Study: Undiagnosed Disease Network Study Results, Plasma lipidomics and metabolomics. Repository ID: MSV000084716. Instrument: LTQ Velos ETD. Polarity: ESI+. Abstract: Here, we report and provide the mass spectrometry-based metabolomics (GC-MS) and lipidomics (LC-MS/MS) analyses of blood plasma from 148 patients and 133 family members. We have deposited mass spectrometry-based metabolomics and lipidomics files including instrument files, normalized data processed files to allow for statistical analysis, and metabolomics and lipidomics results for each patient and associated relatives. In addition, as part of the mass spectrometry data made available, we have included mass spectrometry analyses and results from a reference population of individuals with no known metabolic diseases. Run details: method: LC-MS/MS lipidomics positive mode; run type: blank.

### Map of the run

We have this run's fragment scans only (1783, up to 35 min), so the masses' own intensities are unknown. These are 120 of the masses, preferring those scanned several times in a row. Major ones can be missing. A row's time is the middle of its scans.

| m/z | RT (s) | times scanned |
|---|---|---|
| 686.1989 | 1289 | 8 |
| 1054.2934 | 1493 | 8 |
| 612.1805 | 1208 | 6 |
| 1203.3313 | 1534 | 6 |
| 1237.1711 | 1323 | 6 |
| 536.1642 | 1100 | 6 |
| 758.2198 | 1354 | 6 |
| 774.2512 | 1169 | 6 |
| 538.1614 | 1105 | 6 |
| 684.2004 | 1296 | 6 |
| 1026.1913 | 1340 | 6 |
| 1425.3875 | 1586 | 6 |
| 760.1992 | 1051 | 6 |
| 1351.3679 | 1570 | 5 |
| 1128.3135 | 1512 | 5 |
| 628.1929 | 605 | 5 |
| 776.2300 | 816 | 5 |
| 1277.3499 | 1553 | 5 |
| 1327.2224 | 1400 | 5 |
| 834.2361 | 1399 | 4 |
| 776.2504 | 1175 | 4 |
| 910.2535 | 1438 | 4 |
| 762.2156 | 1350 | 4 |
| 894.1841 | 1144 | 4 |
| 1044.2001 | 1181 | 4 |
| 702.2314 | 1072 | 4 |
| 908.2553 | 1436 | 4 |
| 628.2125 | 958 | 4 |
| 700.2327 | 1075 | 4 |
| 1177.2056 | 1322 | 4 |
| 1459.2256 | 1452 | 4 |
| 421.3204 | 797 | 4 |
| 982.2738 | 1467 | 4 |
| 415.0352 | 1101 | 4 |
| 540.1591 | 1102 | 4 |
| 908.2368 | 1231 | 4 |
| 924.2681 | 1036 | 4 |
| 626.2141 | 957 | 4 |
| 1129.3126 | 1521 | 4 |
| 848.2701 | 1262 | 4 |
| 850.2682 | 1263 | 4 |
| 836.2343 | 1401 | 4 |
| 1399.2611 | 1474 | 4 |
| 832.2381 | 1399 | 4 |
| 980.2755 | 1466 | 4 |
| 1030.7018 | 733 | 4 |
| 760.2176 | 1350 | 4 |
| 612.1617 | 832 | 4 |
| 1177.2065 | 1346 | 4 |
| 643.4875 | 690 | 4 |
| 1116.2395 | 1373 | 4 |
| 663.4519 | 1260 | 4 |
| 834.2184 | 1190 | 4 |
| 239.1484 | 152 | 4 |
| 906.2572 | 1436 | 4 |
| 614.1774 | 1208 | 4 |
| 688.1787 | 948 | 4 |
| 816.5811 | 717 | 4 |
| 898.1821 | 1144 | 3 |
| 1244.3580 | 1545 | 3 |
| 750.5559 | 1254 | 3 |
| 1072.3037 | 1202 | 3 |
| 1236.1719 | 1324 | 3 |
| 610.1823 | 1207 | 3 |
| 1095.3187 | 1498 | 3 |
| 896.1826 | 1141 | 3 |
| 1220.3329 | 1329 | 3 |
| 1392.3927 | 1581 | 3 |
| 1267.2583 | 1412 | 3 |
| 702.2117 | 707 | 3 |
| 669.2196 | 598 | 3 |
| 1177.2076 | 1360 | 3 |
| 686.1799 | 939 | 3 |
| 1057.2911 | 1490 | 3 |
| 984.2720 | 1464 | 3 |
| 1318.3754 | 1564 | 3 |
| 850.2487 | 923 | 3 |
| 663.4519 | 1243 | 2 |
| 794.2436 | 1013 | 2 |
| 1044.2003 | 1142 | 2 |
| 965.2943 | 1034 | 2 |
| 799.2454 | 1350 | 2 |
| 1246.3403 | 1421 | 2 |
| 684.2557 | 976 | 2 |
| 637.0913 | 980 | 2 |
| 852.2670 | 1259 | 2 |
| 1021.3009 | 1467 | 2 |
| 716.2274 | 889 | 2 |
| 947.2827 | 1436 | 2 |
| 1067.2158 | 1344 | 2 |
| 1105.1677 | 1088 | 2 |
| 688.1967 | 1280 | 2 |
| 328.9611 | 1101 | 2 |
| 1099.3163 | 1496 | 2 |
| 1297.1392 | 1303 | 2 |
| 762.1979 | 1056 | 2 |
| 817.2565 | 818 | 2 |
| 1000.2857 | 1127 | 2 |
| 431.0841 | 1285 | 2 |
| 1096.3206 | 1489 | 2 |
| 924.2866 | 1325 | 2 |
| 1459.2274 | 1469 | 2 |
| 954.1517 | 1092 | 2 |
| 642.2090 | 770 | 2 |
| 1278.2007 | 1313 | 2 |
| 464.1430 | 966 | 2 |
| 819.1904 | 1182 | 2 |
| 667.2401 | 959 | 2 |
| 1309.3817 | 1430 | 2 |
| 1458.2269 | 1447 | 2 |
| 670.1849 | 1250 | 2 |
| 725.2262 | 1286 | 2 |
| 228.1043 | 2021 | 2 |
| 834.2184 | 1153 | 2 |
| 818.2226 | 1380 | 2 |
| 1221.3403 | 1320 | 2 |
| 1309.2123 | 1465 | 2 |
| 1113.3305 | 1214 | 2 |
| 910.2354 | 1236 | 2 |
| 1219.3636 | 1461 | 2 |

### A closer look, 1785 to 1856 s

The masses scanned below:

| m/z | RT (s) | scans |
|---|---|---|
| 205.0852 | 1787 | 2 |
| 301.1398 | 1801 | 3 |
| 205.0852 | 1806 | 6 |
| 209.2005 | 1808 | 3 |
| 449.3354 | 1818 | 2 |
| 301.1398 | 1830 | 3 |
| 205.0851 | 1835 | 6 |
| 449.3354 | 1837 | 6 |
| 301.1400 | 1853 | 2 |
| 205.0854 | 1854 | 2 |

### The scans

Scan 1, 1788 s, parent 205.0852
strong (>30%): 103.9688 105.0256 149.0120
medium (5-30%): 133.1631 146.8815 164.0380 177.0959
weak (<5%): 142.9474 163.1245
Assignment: Best ion formula, uncertain: C12H13O3+. This scan alone may not settle the call. Some main peaks are unassigned, so the spectrum may be mixed.

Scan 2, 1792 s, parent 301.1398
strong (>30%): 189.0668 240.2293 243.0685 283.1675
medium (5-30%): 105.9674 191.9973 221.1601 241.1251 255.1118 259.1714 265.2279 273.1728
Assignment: Best ion formula, uncertain: C16H22NaO4+. This scan alone may not settle the call.

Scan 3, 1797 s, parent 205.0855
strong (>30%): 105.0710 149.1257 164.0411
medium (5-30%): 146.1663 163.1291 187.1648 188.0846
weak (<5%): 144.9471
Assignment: Best ion formula, uncertain: C12H13O3+. This scan alone may not settle the call. Some main peaks are unassigned, so the spectrum may be mixed.

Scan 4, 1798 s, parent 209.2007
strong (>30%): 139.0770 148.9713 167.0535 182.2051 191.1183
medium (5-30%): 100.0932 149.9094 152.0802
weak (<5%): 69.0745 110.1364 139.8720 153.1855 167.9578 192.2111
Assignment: Best ion formula, uncertain: C13H25N2+. This scan alone may not settle the call. Some main peaks are unassigned, so the spectrum may be mixed.

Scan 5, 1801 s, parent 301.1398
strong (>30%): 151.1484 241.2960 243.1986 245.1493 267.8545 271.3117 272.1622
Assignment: Best ion formula, uncertain: C16H22NaO4+. This scan alone may not settle the call.

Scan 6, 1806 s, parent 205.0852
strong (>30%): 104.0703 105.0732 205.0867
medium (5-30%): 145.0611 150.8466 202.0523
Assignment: Best ion formula, uncertain: C12H13O3+. This scan alone may not settle the call.

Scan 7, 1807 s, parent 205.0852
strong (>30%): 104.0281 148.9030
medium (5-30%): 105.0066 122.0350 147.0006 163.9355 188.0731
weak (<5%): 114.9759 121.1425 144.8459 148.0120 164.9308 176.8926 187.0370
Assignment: Best ion formula, uncertain: C12H13O3+. This scan alone may not settle the call. Some main peaks are unassigned, so the spectrum may be mixed.

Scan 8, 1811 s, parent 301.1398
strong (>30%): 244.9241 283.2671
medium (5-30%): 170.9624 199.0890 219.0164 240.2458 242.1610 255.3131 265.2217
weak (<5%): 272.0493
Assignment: Best ion formula, uncertain: C16H22NaO4+. This scan alone may not settle the call.

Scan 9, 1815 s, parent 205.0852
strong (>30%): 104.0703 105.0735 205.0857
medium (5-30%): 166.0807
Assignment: Best ion formula, uncertain: C12H13O3+. This scan alone may not settle the call.

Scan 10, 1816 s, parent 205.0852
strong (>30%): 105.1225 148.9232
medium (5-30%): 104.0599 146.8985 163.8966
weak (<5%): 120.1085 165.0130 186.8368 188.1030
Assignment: Best ion formula, uncertain: C12H13O3+. This scan alone may not settle the call. Some main peaks are unassigned, so the spectrum may be mixed.

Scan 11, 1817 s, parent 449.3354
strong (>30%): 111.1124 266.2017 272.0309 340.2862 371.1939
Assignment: Best ion formula, uncertain: C26H45N2O4+. This scan alone may not settle the call.

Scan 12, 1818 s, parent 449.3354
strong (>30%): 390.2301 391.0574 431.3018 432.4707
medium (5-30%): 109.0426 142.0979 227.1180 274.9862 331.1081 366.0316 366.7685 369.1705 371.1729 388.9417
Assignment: Best ion formula, uncertain: C26H45N2O4+. This scan alone may not settle the call.

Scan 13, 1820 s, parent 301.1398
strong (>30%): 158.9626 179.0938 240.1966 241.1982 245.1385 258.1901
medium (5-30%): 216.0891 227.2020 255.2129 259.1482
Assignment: Best ion formula, uncertain: C16H22NaO4+. This scan alone may not settle the call.

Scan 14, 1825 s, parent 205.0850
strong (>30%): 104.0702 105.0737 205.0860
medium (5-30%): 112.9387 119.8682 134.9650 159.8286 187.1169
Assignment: Best ion formula, uncertain: C12H13O3+. This scan alone may not settle the call.

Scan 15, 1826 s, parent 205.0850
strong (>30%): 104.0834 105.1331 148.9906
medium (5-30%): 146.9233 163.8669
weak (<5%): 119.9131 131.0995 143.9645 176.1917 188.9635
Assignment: Best ion formula, uncertain: C12H13O3+. This scan alone may not settle the call. Some main peaks are unassigned, so the spectrum may be mixed.

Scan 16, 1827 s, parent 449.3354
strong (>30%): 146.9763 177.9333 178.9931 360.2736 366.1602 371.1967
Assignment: Best ion formula, uncertain: C26H45N2O4+. This scan alone may not settle the call.

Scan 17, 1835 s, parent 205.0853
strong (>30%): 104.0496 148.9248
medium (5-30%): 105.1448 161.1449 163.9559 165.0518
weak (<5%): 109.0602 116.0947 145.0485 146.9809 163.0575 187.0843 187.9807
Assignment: Best ion formula, uncertain: C12H13O3+. This scan alone may not settle the call. Some main peaks are unassigned, so the spectrum may be mixed.

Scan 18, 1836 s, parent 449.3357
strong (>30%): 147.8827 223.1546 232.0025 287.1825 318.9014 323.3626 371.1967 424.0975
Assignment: Best ion formula, uncertain: C26H45N2O4+. This scan alone may not settle the call.

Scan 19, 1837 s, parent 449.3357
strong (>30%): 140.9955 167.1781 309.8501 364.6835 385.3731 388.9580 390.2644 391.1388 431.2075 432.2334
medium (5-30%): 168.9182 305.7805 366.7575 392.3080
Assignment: Mass differences fit C3H9N to 390.2644. Low-mass fragments fit 167.1781 C12H23+. No formula scored well. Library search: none.

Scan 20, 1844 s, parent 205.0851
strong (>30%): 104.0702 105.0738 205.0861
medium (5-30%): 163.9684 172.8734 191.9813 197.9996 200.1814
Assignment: Best ion formula, uncertain: C12H13O3+. This scan alone may not settle the call.

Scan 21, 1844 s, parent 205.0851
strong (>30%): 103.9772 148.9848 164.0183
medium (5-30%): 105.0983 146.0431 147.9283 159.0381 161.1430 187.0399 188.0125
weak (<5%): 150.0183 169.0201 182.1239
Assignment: Best ion formula, uncertain: C12H13O3+. This scan alone may not settle the call. Some main peaks are unassigned, so the spectrum may be mixed.

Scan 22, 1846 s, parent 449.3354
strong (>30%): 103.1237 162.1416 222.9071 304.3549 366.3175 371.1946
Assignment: Best ion formula, uncertain: C26H45N2O4+. This scan alone may not settle the call.

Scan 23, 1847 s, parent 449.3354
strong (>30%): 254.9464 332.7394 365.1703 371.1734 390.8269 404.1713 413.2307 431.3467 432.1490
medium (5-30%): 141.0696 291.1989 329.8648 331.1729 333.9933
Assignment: Low-mass fragments fit 141.0696 C11H9+. No formula scored well. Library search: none.

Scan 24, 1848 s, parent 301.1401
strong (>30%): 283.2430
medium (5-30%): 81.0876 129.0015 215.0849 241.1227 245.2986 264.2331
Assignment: Best ion formula, uncertain: C16H22NaO4+. This scan alone may not settle the call.

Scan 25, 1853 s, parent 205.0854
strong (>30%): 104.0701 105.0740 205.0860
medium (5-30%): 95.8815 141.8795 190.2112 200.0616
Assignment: Best ion formula, uncertain: C12H13O3+. This scan alone may not settle the call.

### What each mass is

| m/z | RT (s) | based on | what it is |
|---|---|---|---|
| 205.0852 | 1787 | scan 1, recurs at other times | tentatively C12H13O3+ (the spectrum may be mixed) (perhaps background, or a peak's tail) |
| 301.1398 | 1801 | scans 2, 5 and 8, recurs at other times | tentatively C16H22NaO4+ (perhaps background, or a peak's tail) |
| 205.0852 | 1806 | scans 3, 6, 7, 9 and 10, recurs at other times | tentatively C12H13O3+ (the spectrum may be mixed) (perhaps background, or a peak's tail) |
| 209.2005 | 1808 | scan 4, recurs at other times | tentatively C13H25N2+ (the spectrum may be mixed) (perhaps background, or a peak's tail) |
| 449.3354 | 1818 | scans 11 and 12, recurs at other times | tentatively C26H45N2O4+ (perhaps background, or a peak's tail) |
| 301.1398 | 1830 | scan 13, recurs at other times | tentatively C16H22NaO4+ (perhaps background, or a peak's tail) |
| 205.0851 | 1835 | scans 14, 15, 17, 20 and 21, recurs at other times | tentatively C12H13O3+ (perhaps background, or a peak's tail) |
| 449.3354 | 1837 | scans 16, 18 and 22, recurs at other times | tentatively C26H45N2O4+ (perhaps background, or a peak's tail) |
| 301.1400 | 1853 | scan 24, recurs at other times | tentatively C16H22NaO4+ (perhaps background, or a peak's tail) |
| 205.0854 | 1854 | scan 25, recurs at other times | tentatively C12H13O3+ (perhaps background, or a peak's tail) |